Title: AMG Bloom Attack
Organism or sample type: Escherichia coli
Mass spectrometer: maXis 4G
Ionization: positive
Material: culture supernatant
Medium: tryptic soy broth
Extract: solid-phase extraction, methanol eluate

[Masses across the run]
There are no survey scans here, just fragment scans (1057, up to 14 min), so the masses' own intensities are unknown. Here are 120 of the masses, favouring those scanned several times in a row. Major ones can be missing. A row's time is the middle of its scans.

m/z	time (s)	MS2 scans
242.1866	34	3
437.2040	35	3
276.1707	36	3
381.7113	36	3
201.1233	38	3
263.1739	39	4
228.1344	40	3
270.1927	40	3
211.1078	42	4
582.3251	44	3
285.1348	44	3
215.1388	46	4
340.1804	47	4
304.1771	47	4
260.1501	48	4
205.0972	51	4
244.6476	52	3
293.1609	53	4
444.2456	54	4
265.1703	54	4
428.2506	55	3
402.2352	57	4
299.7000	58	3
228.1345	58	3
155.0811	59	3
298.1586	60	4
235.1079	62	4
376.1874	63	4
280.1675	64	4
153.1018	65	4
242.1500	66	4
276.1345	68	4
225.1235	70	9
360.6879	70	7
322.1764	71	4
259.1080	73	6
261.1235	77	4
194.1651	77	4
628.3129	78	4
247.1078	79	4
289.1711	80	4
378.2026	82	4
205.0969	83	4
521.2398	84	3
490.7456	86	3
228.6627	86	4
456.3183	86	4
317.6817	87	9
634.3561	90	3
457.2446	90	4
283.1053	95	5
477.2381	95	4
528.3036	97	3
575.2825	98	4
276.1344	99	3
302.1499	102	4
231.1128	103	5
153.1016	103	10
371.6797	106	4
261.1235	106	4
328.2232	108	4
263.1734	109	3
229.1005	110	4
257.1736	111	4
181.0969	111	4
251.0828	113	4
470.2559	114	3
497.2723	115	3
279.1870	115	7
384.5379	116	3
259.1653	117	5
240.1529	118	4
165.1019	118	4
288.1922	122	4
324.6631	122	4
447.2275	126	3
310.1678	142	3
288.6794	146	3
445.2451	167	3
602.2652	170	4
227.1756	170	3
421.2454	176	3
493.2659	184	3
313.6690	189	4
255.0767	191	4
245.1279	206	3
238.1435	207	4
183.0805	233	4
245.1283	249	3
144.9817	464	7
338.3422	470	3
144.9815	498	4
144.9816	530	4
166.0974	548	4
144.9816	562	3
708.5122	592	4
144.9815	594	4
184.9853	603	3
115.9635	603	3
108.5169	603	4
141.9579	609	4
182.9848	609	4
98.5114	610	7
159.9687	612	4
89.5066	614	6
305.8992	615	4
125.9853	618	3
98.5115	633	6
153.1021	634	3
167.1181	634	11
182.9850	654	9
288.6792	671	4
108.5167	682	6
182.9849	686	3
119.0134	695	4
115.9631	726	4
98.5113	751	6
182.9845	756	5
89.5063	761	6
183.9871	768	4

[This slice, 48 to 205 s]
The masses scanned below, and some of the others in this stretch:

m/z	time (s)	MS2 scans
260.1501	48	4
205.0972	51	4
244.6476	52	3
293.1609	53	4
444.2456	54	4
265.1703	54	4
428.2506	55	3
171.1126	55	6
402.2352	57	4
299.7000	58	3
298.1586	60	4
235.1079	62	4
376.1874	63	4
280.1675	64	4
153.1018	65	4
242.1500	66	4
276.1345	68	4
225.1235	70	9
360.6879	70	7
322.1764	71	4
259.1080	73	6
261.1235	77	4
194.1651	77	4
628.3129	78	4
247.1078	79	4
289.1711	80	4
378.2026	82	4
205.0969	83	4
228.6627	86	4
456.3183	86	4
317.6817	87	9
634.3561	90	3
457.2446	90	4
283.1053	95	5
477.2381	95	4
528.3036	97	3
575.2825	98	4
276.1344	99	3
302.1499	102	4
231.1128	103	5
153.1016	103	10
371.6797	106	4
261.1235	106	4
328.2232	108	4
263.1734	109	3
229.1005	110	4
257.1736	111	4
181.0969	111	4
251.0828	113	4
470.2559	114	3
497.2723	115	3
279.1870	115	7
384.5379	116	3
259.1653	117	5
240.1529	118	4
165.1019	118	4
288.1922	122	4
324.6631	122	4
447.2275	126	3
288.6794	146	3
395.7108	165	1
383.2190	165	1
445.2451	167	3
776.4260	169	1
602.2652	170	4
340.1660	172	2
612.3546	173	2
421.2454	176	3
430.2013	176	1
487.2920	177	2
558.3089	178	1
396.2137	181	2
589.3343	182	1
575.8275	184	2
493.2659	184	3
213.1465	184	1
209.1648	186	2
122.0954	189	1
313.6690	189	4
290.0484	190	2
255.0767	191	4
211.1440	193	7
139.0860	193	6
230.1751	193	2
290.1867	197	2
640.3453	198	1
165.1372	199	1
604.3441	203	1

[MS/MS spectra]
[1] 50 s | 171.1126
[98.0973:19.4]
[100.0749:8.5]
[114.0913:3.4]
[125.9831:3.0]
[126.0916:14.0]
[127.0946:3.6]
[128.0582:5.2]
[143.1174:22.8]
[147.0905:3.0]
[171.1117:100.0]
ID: Ion C8H15N2O2+, likely [M+H]+ of C8H14N2O2; structure open. Estimated probability 0.90.
Chance of each structure for C8H14N2O2 [M+H]+:
- 2-methyl-5-propan-2-yl-2,5-dihydropyrazine-3,6-diol, CC1N=C(O)C(C(C)C)N=C1O 36%
- 3-(2-methylpropyl)piperazine-2,5-dione, CC(C)CC1NC(=O)CNC1=O 4%
- something else 60%
Peak assignments:
- 98.0973 = C6H12N+ loss of C2H3NO2
- 100.0749 = C5H10NO+ loss of C3H5NO
- 114.0913 = C6H12NO+ loss of C2H3NO
- 126.0916 = C7H12NO+ loss of CH3NO
- 143.1174 = C7H15N2O+ loss of CO
- 171.1117 = C8H15N2O2+ (precursor)

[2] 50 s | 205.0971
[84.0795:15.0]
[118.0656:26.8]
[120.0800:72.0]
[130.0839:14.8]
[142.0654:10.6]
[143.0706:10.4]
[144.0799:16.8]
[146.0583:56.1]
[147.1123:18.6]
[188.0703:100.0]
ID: C11H12N2O2, [M+H]+: Tryptophan or an isomer (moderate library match). NC(Cc1c[nH]c2ccccc12)C(=O)O The spectrum does not separate it from O=C(O)CNCc1c[nH]c2ccccc12.
Peak assignments:
- 118.0656 = C8H8N+ loss of C3H5NO2
- 142.0654 = C10H8N+ loss of CH5NO2
- 144.0799 = C10H10N+ loss of CH3NO2
- 146.0583 = C9H8NO+ loss of C2H5NO
- 188.0703 = C11H10NO2+ loss of NH3

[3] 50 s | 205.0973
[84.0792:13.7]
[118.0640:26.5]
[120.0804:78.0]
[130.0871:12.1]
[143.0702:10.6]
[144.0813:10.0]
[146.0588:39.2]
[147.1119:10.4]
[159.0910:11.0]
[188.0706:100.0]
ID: C11H12N2O2, [M+H]+: Tryptophan or an isomer (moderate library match). NC(Cc1c[nH]c2ccccc12)C(=O)O Alternative with the same formula: O=C(O)CNCc1c[nH]c2ccccc12.
Peak assignments:
- 118.0640 = C8H8N+ loss of C3H5NO2
- 144.0813 = C10H10N+ loss of CH3NO2
- 146.0588 = C9H8NO+ loss of C2H5NO
- 159.0910 = C10H11N2+ loss of CH2O2
- 188.0706 = C11H10NO2+ loss of NH3

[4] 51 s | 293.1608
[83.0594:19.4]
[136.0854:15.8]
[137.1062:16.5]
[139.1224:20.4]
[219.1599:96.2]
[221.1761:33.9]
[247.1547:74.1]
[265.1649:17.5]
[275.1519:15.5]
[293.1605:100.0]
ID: Composition C14H21N4O3+; not identified further. Estimated probability 0.99.
Chance of each structure for C14H20N4O3 [M+H]+:
- CC(C)CC1NC=CN(C(Cc2cnc[nH]2)C(=O)O)C1=O (in silico) 10%
- something else 90%
Peak assignments:
- 83.0594 = C4H7N2+
- 136.0854 = C7H10N3+ loss of C7H11NO3
- 137.1062 = C8H13N2+ loss of C6H8N2O3
- 139.1224 = C8H15N2+ loss of C6H6N2O3
- 219.1599 = C12H19N4+ loss of C2H2O3
- 221.1761 = C12H21N4+ loss of C2O3
- 247.1547 = C13H19N4O+ loss of CH2O2
- 265.1649 = C13H21N4O2+ loss of CO
- 275.1519 = C14H19N4O2+ loss of H2O
- 293.1605 = C14H21N4O3+ (precursor)

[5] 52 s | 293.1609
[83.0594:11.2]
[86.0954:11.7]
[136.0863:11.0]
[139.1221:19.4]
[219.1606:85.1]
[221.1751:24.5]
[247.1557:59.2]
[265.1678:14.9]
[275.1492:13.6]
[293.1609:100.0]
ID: Composition C14H21N4O3+; not identified further. Estimated probability 0.99. Class: Carboxylic acids and derivatives.
Chance of each structure for C14H20N4O3 [M+H]+:
- CC(C)CC1NC=CN(C(Cc2cnc[nH]2)C(=O)O)C1=O (in silico) 10%
- something else 90%
Peak assignments:
- 83.0594 = C4H7N2+
- 86.0954 = C5H12N+
- 136.0863 = C7H10N3+ loss of C7H11NO3
- 139.1221 = C8H15N2+ loss of C6H6N2O3
- 219.1606 = C12H19N4+ loss of C2H2O3
- 221.1751 = C12H21N4+ loss of C2O3
- 247.1557 = C13H19N4O+ loss of CH2O2
- 265.1678 = C13H21N4O2+ loss of CO
- 275.1492 = C14H19N4O2+ loss of H2O
- 293.1609 = C14H21N4O3+ (precursor)

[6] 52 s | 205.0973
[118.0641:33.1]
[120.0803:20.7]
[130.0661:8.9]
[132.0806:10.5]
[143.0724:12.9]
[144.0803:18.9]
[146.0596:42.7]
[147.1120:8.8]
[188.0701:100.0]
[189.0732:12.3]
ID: Level 3: C11H12N2O2 | [M+H]+ | Tryptophan or isomer | NC(Cc1c[nH]c2ccccc12)C(=O)O.
Peak assignments:
- 118.0641 = C8H8N+ loss of C3H5NO2
- 130.0661 = C9H8N+ loss of C2H5NO2
- 132.0806 = C9H10N+ loss of C2H3NO2
- 144.0803 = C10H10N+ loss of CH3NO2
- 146.0596 = C9H8NO+ loss of C2H5NO
- 188.0701 = C11H10NO2+ loss of NH3

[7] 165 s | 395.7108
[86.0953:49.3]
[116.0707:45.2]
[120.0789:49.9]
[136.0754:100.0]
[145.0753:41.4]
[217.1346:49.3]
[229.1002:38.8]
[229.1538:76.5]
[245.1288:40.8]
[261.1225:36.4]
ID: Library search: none. No formula scored well. By mass alone: 116.0707 C5H10NO2+, 86.0953 C5H12N+.

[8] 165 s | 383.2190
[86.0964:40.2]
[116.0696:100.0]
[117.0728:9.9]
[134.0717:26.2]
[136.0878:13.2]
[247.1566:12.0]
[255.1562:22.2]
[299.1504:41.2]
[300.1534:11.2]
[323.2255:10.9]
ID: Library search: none. No formula scored well. By mass alone: 116.0696 C5H10NO2+, 86.0964 C5H12N+.

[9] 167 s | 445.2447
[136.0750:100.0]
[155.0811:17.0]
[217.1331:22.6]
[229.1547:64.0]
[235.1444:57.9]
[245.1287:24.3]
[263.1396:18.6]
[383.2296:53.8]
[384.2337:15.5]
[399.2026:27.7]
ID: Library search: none. Tentative formulas, best first: C23H33N4O5+ 0.11. Neutral losses: C2H6O to 399.2026.

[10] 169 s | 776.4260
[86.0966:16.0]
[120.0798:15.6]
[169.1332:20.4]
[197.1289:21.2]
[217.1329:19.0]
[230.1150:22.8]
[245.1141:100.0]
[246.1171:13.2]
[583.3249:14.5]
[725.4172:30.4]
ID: Ion formula probably C37H58N7O11+. Estimated probability 0.56.
Peak assignments:
- 86.0966 = C5H12N+
- 120.0798 = C8H10N+
- 169.1332 = C9H17N2O+
- 197.1289 = C10H17N2O2+
- 217.1329 = C13H17N2O+

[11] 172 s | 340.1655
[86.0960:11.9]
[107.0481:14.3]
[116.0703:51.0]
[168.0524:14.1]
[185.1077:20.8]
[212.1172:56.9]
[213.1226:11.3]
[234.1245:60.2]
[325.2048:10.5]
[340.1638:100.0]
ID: Ion C19H22N3O3+, likely [M+H]+ of C19H21N3O3; structure open. A better scan would help confirm this. Estimated probability 0.76.
Peak assignments:
- 86.0960 = C5H12N+
- 107.0481 = C7H7O+
- 116.0703 = C5H10NO2+
- 185.1077 = C12H13N2+ loss of C7H9NO3
- 212.1172 = C13H14N3+ loss of C6H8O3
- 340.1638 = C19H22N3O3+ (precursor)

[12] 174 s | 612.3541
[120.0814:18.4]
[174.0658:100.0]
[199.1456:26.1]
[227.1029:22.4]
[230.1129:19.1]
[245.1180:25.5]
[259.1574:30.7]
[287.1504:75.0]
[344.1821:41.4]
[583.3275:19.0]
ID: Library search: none. No formula scored well.

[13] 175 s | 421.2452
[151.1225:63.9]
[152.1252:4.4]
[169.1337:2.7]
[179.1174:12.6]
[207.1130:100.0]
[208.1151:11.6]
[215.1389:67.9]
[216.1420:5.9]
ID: Ion C21H33N4O5+, likely [M+H]+ of C21H32N4O5; structure open. Estimated probability 0.84. Class: Carboxylic acids and derivatives.
Peak assignments:
- 151.1225 = C9H15N2+
- 179.1174 = C10H15N2O+
- 207.1130 = C11H15N2O2+
- 215.1389 = C10H19N2O3+

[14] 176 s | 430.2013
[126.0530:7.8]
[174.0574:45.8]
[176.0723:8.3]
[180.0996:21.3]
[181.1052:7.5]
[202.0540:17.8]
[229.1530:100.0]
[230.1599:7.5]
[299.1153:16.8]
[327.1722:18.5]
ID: Ion C19H32N3O6S+, likely [M+H]+ of C19H31N3O6S; structure open. A better scan would help confirm this. Estimated probability 0.84.
Peak assignments:
- 126.0530 = C6H8NO2+
- 174.0574 = C7H12NO2S+
- 176.0723 = C7H14NO2S+
- 202.0540 = C8H12NO3S+
- 229.1530 = C11H21N2O3+

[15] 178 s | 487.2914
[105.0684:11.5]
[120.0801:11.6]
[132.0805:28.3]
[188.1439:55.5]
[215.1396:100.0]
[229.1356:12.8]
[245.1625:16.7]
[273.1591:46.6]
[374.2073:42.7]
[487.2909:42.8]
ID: Ion formula probably C26H39N4O5+. Estimated probability 0.53.
Peak assignments:
- 105.0684 = C8H9+
- 120.0801 = C8H10N+
- 132.0805 = C9H10N+
- 188.1439 = C13H18N+
- 215.1396 = C10H19N2O3+
- 273.1591 = C16H21N2O2+
- 487.2909 = C26H39N4O5+ (precursor)

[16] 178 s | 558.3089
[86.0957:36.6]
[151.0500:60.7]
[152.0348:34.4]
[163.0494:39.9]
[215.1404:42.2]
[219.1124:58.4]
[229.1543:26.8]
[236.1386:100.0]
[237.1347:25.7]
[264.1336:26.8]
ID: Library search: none. No formula scored well. By mass alone: 86.0957 C5H12N+.

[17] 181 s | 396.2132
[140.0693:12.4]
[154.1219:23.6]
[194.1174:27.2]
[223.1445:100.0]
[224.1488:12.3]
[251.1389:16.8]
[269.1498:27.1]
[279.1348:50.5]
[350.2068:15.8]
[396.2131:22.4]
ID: Ion C19H30N3O6+, likely [M+H]+ of C19H29N3O6; structure open. Estimated probability 0.76. Class: Carboxylic acids and derivatives.
Peak assignments:
- 140.0693 = C7H10NO2+
- 154.1219 = C9H16NO+
- 194.1174 = C11H16NO2+
- 223.1445 = C12H19N2O2+ loss of C7H11NO4
- 251.1389 = C13H19N2O3+ loss of C6H11NO3
- 269.1498 = C13H21N2O4+ loss of C6H9NO2
- 279.1348 = C14H19N2O4+ loss of C5H11NO2
- 350.2068 = C18H28N3O4+ loss of CH2O2
- 396.2131 = C19H30N3O6+ (precursor)

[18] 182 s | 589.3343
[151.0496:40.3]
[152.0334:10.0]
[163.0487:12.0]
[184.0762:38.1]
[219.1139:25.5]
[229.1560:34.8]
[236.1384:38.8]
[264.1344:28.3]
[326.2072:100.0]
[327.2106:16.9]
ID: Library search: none. No formula scored well.

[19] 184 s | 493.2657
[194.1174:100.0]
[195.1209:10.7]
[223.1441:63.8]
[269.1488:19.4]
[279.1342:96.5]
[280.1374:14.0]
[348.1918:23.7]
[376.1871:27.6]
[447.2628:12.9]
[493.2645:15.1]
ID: Ion C24H37N4O7+, likely [M+H]+ of C24H36N4O7; structure open. Estimated probability 0.87.
Peak assignments:
- 194.1174 = C11H16NO2+
- 223.1441 = C12H19N2O2+
- 269.1488 = C13H21N2O4+
- 279.1342 = C14H19N2O4+
- 376.1871 = C19H26N3O5+ loss of C5H11NO2
- 447.2628 = C23H35N4O5+ loss of CH2O2
- 493.2645 = C24H37N4O7+ (precursor)

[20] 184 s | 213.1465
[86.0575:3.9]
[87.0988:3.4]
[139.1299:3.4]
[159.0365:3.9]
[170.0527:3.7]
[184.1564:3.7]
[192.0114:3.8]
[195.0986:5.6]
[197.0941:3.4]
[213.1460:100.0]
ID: Ion formula probably C10H22NaO3+. Another ion of the same compound would help confirm this.

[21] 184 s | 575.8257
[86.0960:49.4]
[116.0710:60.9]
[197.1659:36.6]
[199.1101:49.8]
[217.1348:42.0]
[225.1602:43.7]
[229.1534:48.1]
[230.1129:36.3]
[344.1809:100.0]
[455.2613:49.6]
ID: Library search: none. No formula scored well. By mass alone: 116.0710 C5H10NO2+, 86.0960 C5H12N+.

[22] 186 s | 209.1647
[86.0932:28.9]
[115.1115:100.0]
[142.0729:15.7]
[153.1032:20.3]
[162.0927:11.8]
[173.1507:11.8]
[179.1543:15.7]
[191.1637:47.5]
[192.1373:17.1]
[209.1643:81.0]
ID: Ion C12H21N2O+, likely [M+H]+ of C12H20N2O; structure open. A better scan would help confirm this. Estimated probability 0.75.
Peak assignments:
- 115.1115 = C7H15O+ loss of C5H6N2
- 153.1032 = C8H13N2O+ loss of C4H8
- 179.1543 = C11H19N2+ loss of CH2O
- 192.1373 = C12H18NO+ loss of NH3
- 209.1643 = C12H21N2O+ (precursor)

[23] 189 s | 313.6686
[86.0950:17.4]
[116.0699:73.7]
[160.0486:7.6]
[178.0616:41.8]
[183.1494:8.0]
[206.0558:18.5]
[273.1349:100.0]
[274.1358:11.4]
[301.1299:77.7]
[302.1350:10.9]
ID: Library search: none. No formula scored well. By mass alone: 86.0950 C5H12N+.

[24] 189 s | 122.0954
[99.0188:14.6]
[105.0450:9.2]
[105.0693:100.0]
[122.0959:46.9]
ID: Ion formula probably C8H12N+. Estimated probability 0.74.
Peak assignments:
- 105.0693 = C8H9+ loss of NH3
- 122.0959 = C8H12N+ (precursor)

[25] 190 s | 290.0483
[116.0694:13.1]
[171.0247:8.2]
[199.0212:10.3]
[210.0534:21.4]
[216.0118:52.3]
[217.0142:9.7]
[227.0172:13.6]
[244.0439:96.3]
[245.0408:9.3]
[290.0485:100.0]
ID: Ion C14H12NO4S+, likely [M+H]+ of C14H11NO4S; structure open. A better scan would help confirm this. Estimated probability 0.90.
Peak assignments:
- 171.0247 = C11H7S+ loss of C3H5NO4
- 199.0212 = C12H7OS+ loss of C2H5NO3
- 210.0534 = C13H8NO2+ loss of CH4O2S
- 216.0118 = C11H6NO2S+ loss of C3H6O2
- 227.0172 = C13H7O2S+ loss of CH5NO2
- 244.0439 = C13H10NO2S+ loss of CH2O2
- 290.0485 = C14H12NO4S+ (precursor)

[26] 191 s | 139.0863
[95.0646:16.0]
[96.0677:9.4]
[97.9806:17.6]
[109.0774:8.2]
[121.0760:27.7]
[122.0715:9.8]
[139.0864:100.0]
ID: Ion C7H11N2O+, likely [M+H]+ of C7H10N2O; structure open. A better scan would help confirm this. Estimated probability 0.87.
Peak assignments:
- 109.0774 = C6H9N2+ loss of CH2O
- 121.0760 = C7H9N2+ loss of H2O
- 139.0864 = C7H11N2O+ (precursor)

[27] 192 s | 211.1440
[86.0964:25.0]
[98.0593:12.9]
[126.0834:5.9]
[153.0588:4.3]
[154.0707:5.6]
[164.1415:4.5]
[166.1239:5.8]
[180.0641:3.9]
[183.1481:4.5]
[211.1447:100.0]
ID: Tentatively Cyclo(proline-leucine), CC(C)CC1NC(=O)C2CCCN2C1=O or a related isomer (C11H18N2O2, [M+H]+).

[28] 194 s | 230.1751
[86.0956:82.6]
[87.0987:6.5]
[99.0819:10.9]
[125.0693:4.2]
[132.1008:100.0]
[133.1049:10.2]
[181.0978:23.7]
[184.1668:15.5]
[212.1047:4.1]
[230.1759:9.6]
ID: Ion C12H24NO3+, likely [M+H]+ of C12H23NO3; structure open. A better scan would help confirm this. Estimated probability 0.92.
Peak assignments:
- 86.0956 = C5H12N+ loss of C7H12O3
- 132.1008 = C6H14NO2+ loss of C6H10O
- 230.1759 = C12H24NO3+ (precursor)

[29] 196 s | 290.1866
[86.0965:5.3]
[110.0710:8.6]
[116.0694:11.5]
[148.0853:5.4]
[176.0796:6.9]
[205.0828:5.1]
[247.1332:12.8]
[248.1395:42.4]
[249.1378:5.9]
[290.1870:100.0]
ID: Ion formula probably C16H24N3O2+. A better scan would help confirm this. Estimated probability 0.71.
Peak assignments:
- 86.0965 = C5H12N+
- 110.0710 = C5H8N3+ loss of C11H16O2
- 116.0694 = C5H10NO2+ loss of C11H14N2
- 148.0853 = C8H10N3+ loss of C8H14O2
- 176.0796 = C9H10N3O+ loss of C7H14O
- 248.1395 = C13H18N3O2+ loss of C3H6
- 290.1870 = C16H24N3O2+ (precursor)

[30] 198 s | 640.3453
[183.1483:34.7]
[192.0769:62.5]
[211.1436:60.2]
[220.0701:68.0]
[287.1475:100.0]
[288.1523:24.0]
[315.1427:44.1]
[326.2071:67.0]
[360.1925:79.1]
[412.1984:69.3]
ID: Ion C32H46N7O7+, likely [M+H]+ of C32H45N7O7; structure open. Estimated probability 0.79. Class: Carboxylic acids and derivatives.
Peak assignments:
- 183.1483 = C10H19N2O+
- 192.0769 = C9H10N3O2+
- 211.1436 = C11H19N2O2+
- 220.0701 = C10H10N3O3+
- 412.1984 = C21H26N5O4+

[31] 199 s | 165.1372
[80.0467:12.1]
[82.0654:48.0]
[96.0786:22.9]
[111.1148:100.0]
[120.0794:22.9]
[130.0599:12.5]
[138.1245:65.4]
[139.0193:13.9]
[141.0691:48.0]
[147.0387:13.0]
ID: Ion formula probably C10H17N2+. A better scan would help confirm this. Much of the strong signal is not assigned to this ion.

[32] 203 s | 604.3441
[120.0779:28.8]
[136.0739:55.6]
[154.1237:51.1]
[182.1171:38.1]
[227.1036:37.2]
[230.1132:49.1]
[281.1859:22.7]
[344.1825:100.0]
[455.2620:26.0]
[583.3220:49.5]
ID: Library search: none. No formula scored well. By mass alone: 154.1237 C9H16NO+.

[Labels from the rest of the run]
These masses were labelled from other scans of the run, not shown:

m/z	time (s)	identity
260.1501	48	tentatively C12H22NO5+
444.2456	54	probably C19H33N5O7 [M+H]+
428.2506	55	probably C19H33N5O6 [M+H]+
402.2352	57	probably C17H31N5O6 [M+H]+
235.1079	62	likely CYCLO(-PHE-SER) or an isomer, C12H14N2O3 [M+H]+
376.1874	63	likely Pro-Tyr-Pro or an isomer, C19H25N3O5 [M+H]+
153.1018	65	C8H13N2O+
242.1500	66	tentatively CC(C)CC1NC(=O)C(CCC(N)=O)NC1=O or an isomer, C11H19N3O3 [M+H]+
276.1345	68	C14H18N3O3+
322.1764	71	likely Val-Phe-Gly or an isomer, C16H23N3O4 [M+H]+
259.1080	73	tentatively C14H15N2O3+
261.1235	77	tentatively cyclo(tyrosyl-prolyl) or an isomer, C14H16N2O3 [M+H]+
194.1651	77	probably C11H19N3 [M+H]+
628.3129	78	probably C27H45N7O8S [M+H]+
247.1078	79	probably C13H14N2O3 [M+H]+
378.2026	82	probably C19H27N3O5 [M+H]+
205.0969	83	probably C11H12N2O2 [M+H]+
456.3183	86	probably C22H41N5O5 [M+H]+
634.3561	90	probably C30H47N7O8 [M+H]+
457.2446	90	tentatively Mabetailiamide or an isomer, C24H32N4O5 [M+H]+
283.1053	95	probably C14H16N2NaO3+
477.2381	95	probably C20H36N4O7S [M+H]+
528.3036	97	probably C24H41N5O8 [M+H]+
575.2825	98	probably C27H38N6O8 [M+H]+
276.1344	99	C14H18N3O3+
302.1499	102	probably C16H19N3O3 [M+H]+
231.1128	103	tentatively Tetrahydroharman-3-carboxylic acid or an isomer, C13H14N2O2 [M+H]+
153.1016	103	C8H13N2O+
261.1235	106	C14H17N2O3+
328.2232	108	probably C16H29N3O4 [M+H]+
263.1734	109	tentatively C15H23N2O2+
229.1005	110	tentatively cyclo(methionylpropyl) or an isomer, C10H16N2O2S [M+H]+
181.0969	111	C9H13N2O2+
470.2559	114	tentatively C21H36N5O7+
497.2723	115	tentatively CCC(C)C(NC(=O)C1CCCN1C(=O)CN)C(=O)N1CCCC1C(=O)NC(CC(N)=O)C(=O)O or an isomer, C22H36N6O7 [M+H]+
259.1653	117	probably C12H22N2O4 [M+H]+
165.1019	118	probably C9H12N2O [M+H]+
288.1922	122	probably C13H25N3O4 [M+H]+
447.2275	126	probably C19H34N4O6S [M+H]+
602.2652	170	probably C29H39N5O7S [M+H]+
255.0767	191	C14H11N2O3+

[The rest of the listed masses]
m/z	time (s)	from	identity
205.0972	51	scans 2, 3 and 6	tentatively Tryptophan or an isomer, C11H12N2O2 [M+H]+
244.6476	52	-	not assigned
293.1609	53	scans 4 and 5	C14H21N4O3+
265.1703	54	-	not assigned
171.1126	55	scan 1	probably C8H14N2O2 [M+H]+
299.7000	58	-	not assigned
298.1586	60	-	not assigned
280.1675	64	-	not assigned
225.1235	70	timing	probably [M+H-NH3]+ of the molecule that gives 242.1500 (tentatively CC(C)CC1NC(=O)C(CCC(N)=O)NC1=O or an isomer)
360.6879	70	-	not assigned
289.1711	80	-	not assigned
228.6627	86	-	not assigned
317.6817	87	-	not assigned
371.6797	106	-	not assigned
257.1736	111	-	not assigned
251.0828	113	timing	probably [M+Na]+ of the molecule that gives 229.1005 (tentatively cyclo(methionylpropyl) or an isomer)
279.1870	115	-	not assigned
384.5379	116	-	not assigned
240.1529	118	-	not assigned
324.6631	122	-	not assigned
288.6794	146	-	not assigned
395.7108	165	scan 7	not assigned
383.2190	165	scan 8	not assigned
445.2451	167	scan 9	not assigned
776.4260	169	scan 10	tentatively C37H58N7O11+
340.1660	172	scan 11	probably C19H21N3O3 [M+H]+
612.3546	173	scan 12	not assigned
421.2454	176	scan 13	probably C21H32N4O5 [M+H]+
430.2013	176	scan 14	probably C19H31N3O6S [M+H]+
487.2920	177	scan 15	tentatively C26H39N4O5+
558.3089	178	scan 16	not assigned
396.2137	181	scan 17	probably C19H29N3O6 [M+H]+
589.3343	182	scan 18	not assigned
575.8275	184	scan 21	not assigned
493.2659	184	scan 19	probably C24H36N4O7 [M+H]+
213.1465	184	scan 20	tentatively C10H22NaO3+
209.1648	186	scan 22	probably C12H20N2O [M+H]+
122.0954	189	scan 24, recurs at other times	tentatively C8H12N+ (perhaps background, or a peak's tail)
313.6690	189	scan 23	not assigned
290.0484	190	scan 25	probably C14H11NO4S [M+H]+
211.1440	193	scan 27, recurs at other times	tentatively Cyclo(proline-leucine) or an isomer, C11H18N2O2 [M+H]+ (perhaps background, or a peak's tail)
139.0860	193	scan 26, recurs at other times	probably C7H10N2O [M+H]+ (perhaps background, or a peak's tail)
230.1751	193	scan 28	probably C12H23NO3 [M+H]+
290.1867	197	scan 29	tentatively C16H24N3O2+
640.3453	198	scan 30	probably C32H45N7O7 [M+H]+
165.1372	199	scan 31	tentatively C10H17N2+ (the spectrum may be mixed)
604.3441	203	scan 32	not assigned

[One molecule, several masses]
- At 66 s, 2 masses probably come from one molecule, tentatively CC(C)CC1NC(=O)C(CCC(N)=O)NC1=O or an isomer (C11H19N3O3): 242.1500 [M+H]+ and 225.1235 [M+H-NH3]+.
- At 110 s, 2 masses probably come from one molecule, tentatively cyclo(methionylpropyl) or an isomer (C10H16N2O2S): 229.1005 [M+H]+ and 251.0828 [M+Na]+.